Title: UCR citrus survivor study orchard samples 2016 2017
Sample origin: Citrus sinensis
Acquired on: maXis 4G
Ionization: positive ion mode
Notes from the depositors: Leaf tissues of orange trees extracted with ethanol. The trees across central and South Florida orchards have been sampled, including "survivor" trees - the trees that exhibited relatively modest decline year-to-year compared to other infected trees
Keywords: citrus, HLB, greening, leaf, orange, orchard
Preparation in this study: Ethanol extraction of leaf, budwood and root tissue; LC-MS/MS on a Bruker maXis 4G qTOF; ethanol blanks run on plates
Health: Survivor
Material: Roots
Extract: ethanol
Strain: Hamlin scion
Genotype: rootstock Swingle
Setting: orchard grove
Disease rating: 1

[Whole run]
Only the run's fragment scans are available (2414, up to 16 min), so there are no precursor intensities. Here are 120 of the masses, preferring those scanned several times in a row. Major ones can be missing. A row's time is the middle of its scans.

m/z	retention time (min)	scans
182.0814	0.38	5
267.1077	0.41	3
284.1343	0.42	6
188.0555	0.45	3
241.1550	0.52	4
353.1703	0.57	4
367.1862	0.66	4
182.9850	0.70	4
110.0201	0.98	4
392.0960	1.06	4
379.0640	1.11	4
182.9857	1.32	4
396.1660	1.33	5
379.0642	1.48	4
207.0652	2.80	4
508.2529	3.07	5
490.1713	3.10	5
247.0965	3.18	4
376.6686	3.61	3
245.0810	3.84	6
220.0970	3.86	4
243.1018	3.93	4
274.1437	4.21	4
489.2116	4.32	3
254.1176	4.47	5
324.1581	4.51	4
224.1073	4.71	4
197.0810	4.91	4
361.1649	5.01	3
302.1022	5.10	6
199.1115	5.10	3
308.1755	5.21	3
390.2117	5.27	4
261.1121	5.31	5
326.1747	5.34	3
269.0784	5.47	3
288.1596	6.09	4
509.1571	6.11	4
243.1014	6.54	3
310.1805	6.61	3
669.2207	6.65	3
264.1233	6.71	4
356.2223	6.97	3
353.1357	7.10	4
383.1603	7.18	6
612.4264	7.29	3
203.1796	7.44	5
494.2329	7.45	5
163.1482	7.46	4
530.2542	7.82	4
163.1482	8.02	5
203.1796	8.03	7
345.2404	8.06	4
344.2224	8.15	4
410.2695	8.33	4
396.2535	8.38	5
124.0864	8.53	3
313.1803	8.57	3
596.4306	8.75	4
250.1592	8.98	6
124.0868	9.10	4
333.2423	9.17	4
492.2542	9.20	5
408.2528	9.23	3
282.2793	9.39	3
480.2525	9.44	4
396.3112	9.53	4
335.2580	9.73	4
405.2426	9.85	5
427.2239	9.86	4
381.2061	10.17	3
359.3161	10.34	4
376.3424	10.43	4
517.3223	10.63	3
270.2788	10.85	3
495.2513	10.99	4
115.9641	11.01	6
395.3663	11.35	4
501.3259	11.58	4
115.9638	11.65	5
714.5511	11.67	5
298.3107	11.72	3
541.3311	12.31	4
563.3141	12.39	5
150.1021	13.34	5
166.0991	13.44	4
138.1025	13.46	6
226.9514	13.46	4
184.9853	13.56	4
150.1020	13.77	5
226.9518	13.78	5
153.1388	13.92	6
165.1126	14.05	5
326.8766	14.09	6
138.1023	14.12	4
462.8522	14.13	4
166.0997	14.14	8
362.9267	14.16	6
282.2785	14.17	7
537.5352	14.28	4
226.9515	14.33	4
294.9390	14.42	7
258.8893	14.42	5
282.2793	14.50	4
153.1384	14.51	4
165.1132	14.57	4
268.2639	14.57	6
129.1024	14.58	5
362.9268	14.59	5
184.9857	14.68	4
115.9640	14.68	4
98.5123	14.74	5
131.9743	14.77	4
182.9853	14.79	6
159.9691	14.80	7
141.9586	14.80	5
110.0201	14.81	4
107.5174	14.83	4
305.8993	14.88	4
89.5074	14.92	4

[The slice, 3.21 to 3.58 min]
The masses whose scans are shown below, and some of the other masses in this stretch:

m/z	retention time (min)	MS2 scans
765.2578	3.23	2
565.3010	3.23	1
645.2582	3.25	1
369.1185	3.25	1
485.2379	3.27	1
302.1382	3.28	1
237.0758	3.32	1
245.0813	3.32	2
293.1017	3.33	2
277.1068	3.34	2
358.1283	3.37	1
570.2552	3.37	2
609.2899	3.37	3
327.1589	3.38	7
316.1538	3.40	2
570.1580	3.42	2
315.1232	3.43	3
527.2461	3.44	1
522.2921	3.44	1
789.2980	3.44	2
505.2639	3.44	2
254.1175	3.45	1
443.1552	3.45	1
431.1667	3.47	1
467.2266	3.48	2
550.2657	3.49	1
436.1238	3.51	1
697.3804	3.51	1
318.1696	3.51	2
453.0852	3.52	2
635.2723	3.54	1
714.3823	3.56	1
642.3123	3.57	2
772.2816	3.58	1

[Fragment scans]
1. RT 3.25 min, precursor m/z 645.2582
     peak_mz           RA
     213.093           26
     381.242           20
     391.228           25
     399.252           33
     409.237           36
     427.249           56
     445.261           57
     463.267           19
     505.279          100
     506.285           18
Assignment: C30H45O13S+; most likely C30H44O13S as [M+H]+. No structure assigned. This scan alone may not settle the call.
Assigned peaks:
- 505.279: C28H41O8+
- 445.261: C23H41O6S+
- 427.249: C26H35O5+
- 409.237: C26H33O4+
- 381.242: C25H33O3+

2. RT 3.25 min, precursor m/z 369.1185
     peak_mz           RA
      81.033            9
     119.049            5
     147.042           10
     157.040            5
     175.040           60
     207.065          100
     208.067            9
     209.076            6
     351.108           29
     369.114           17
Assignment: Ion formula C17H21O9+; adduct and structure open. This scan alone may not settle the call.
Assigned peaks:
- 369.114: precursor
- 351.108: C17H19O8+ (loss of H2O)
- 207.065: C11H11O4+
- 175.040: C10H7O3+
- 119.049: C8H7O+
- 81.033: C5H5O+

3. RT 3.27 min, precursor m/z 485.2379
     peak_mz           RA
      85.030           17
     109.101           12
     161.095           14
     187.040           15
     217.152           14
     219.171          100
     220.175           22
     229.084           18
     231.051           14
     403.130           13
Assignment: Tentative composition C24H37O10+. Some main peaks are unassigned, so the spectrum may be mixed.

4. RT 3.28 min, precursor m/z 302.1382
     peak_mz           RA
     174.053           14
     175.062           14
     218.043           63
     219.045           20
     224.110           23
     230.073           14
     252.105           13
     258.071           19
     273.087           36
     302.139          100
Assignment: Tentative composition C17H20NO4+. This scan alone may not settle the call.

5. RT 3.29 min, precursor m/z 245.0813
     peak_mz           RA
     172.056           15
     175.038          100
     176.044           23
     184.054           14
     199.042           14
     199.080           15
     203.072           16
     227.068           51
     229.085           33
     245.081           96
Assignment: Ion formula C14H13O4+; adduct and structure open. This scan alone may not settle the call.

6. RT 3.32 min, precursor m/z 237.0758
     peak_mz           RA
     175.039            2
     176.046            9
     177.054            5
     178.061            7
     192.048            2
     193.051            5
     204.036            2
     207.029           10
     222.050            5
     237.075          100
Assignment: Ion formula C12H13O5+; adduct and structure open. This scan alone may not settle the call.

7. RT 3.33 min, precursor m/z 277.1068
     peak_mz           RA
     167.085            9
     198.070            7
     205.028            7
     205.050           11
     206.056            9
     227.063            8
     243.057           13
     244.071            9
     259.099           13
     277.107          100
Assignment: Tentative composition C15H17O5+.

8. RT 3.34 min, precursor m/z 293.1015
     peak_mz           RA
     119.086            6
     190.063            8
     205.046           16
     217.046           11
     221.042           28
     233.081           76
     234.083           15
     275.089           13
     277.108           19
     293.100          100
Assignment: Neutral losses: C2H4O2 to 233.081. Small ions: 119.086 C9H11+. No confident formula. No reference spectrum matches.

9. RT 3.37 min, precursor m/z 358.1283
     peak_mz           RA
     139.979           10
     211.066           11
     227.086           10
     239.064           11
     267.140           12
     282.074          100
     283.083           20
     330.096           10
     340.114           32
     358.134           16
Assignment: Ion formula C19H20NO6+; adduct and structure open. This scan alone may not settle the call.

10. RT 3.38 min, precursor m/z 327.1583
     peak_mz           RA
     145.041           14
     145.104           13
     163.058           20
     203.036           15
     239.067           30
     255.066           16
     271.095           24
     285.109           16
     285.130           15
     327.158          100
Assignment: Ion formula C20H23O4+; adduct and structure open. This scan alone may not settle the call. Some main peaks are unassigned, so the spectrum may be mixed.

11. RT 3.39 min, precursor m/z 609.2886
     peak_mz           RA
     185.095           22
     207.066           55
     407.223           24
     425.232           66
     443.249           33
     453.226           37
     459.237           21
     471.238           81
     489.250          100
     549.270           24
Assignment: Tentative composition C29H46NaO12+.
Assigned peaks:
- 549.270: C29H41O10+
- 489.250: C27H37O8+
- 471.238: C27H35O7+
- 459.237: C26H35O7+
- 443.249: C19H39O11+
- 425.232: C26H33O5+
- 407.223: C26H31O4+
- 207.066: C11H11O4+
- 185.095: C13H13O+

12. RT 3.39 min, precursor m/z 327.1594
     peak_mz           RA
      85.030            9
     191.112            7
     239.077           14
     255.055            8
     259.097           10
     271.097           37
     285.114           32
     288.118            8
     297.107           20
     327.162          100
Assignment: Neutral losses: C4H8 to 271.097, C5H8 to 259.097. No confident formula. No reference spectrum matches.

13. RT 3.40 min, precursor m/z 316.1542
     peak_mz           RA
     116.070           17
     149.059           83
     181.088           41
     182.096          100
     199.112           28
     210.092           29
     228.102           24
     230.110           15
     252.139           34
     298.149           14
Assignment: C18H22NO4+; most likely C18H21NO4 as [M+H]+. No structure assigned.
Assigned peaks:
- 228.102: C14H14NO2+ (loss of C4H8O2)
- 210.092: C14H12NO+
- 199.112: C14H15O+
- 182.096: C13H12N+
- 181.088: C13H11N+•
- 149.059: C9H9O2+
- 116.070: C5H10NO2+
Possible structures for C18H21NO4 [M+H]+ (probability):
- 20% Cephalotaxine, COC1=CC23CCCN2CCc2cc4c(cc2C3C1O)OCO4
- 4% CCOC(=O)C1c2[nH]c3ccccc3c2CCC1(C)C(=O)OC
- 4% CCc1cccc2c3c([nH]c12)C(CC)(CC(=O)OC)OCC3=O
- 72% other

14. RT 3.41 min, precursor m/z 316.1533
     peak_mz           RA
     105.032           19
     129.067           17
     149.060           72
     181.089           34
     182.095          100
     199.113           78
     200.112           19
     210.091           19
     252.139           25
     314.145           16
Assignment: Ion formula C18H22NO4+; adduct and structure open. This scan alone may not settle the call.

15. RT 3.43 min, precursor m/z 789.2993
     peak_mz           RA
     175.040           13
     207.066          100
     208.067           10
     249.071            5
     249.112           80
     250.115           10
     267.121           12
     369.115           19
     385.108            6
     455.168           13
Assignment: C39H49O17+; most likely C39H48O17 as [M+H]+. No structure assigned. Class: Lignan glycosides.
Assigned peaks:
- 385.108: C24H17O5+
- 249.112: C14H17O4+
- 207.066: C11H11O4+
- 175.040: C10H7O3+
Possible structures for C39H48O17 [M+H]+ (probability):
- 48% COc1cc(C=CC(=O)OCC2OC(OCC3C(CO)Cc4cc(OC)c(O)c(OC)c4C3c3cc(OC)c(O)c(OC)c3)C(O)C(O)C2O)cc(OC)c1O
- 6% COc1cc(C=CC(=O)OCC2OC(OCC3C(Cc4cc(OC)c(O)c(OC)c4)COC3c3cc(OC)c(O)c(OC)c3)C(O)C(O)C2O)cc(OC)c1O
- 6% COc1cc(C=CC(=O)OCC2OC(OCC3C(OC)Cc4cc(OC)c(O)c(OC)c4C3c3cc(OC)c(O)c(OC)c3)C(O)C(O)C2O)cc(OC)c1O
- 40% other

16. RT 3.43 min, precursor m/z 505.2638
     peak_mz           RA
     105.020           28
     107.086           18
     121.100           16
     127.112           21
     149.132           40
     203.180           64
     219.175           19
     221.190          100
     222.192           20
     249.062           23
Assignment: Tentative composition C24H41O11+.
Assigned peaks:
- 221.190: C15H25O+
- 219.175: C15H23O+
- 203.180: C15H23+
- 149.132: C11H17+
- 127.112: C8H15O+
- 107.086: C8H11+

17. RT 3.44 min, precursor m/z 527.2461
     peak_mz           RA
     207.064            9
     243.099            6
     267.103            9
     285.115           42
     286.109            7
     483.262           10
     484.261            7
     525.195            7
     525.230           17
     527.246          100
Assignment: Tentative composition C24H40NaO11+. This ion alone may not settle the call.

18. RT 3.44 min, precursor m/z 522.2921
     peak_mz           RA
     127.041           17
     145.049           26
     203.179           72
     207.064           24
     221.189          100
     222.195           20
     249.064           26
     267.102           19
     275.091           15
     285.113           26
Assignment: Tentative composition C24H44NO11+. This ion alone may not settle the call.
Assigned peaks:
- 285.113: C17H17O4+
- 275.091: C15H15O5+
- 267.102: C17H15O3+
- 249.064: C12H11NO5+•
- 203.179: C15H23+
- 145.049: C6H9O4+

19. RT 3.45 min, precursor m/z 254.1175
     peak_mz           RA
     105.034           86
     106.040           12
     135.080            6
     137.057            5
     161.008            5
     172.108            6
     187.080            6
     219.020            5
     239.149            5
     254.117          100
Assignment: Ion formula C16H16NO2+; adduct and structure open. This scan alone may not settle the call.
Assigned peaks:
- 254.117: precursor
- 135.080: C9H11O+
- 105.034: C7H5O+

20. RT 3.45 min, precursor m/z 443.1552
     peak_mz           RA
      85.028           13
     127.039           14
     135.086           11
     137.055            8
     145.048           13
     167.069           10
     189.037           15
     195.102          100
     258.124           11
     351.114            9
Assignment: Ion formula C20H27O11+; adduct and structure open.
Assigned peaks:
- 258.124: C16H18O3+•
- 195.102: C11H15O3+
- 127.039: C6H7O3+
- 85.028: C4H5O2+

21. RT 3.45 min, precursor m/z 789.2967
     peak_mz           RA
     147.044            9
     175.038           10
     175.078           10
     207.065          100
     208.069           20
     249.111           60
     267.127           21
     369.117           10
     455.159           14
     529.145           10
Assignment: Ion formula C39H49O17+; adduct and structure open. This scan alone may not settle the call.

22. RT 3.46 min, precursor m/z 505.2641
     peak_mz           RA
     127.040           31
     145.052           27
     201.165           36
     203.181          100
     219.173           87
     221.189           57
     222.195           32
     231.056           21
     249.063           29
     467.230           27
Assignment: Tentative composition C24H41O11+.

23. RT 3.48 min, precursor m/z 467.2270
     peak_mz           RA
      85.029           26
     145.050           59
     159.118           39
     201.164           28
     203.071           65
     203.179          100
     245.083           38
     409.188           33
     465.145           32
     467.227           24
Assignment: Tentative composition C24H35O9+. This scan alone may not settle the call.
Assigned peaks:
- 467.227: precursor
- 203.179: C15H23+
- 203.071: C12H11O3+
- 201.164: C15H21+
- 145.050: C6H9O4+
- 85.029: C4H5O2+

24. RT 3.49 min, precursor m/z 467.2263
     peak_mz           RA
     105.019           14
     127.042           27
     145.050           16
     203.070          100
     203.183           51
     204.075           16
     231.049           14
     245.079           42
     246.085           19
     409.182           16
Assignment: Tentative composition C24H35O9+. This scan alone may not settle the call.

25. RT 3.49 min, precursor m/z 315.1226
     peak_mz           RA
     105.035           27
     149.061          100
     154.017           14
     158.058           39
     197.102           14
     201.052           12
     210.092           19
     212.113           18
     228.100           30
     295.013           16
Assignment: Tentative composition C18H19O5+. Some main peaks are unassigned, so the spectrum may be mixed.

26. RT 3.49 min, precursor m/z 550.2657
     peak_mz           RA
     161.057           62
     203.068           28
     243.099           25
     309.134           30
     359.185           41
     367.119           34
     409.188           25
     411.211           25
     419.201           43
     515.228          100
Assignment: Tentative composition C28H40NO10+. This scan alone may not settle the call.

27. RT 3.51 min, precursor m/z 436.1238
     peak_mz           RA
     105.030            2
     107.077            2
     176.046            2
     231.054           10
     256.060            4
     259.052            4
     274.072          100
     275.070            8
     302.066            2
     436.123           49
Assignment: C20H22NO10+; most likely C20H21NO10 as [M+H]+. No structure assigned.
Assigned peaks:
- 436.123: precursor
- 275.070: C18H11O3+
- 274.072: C14H12NO5+
- 256.060: C14H10NO4+

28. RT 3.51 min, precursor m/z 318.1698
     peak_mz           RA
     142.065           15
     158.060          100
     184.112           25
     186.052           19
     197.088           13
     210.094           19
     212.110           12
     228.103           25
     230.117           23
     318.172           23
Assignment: Ion formula C18H24NO4+; adduct and structure open. This scan alone may not settle the call.
Assigned peaks:
- 318.172: precursor
- 230.117: C14H16NO2+ (loss of C4H8O2)
- 228.103: C14H14NO2+ (loss of C4H10O2)
- 184.112: C13H14N+
- 158.060: C10H8NO+
- 142.065: C10H8N+

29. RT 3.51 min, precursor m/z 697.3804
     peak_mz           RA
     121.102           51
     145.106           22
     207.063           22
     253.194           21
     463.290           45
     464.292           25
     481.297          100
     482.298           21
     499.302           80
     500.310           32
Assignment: Tentative composition C36H57O13+. This scan alone may not settle the call.

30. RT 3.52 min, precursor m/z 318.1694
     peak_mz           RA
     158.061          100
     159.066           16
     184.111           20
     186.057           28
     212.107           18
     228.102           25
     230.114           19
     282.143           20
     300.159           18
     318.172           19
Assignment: Ion formula C18H24NO4+; adduct and structure open. This scan alone may not settle the call.

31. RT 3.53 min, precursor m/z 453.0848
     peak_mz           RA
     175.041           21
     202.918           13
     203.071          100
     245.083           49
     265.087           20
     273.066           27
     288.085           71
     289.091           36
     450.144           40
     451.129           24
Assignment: No confident formula. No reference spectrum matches.

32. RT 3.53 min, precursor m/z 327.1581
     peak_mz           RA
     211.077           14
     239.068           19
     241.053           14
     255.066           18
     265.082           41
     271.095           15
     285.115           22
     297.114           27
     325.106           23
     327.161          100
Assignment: Ion formula C20H23O4+; adduct and structure open. This scan alone may not settle the call.

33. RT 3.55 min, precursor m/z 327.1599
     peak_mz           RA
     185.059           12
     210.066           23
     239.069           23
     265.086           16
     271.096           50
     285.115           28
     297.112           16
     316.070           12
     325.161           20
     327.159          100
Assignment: Tentative composition C20H23O4+. This scan alone may not settle the call.

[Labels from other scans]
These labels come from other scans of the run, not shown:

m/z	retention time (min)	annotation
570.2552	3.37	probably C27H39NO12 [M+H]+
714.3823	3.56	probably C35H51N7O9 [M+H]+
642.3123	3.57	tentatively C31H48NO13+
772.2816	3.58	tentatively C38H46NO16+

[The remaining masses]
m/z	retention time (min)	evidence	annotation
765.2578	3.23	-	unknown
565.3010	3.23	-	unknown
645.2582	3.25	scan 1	probably C30H44O13S [M+H]+
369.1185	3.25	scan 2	probably C17H21O9+
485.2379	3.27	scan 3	tentatively C24H37O10+ (the spectrum may be mixed)
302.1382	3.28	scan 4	tentatively C17H20NO4+
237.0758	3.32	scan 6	probably C12H13O5+
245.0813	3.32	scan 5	probably C14H13O4+
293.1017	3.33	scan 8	unknown
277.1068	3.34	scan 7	tentatively C15H17O5+
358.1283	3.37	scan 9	probably C19H20NO6+
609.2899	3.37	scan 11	tentatively C29H46NaO12+
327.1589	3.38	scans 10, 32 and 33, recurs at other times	probably C20H23O4+ (the spectrum may be mixed) (perhaps background, or a peak's tail)
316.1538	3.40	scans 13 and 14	probably C18H21NO4 [M+H]+
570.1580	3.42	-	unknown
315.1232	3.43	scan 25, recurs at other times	tentatively C18H19O5+ (the spectrum may be mixed) (perhaps background, or a peak's tail)
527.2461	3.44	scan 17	tentatively C24H40NaO11+
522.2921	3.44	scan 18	tentatively C24H44NO11+
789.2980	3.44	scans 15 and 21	probably C39H48O17 [M+H]+
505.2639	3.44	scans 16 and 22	tentatively C24H41O11+
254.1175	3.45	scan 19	probably C16H16NO2+
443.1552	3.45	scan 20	C20H27O11+
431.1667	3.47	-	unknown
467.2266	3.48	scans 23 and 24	tentatively C24H35O9+
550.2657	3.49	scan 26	tentatively C28H40NO10+
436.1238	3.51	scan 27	probably C20H21NO10 [M+H]+
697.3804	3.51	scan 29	tentatively C36H57O13+
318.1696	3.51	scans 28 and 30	probably C18H24NO4+
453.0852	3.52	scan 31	unknown
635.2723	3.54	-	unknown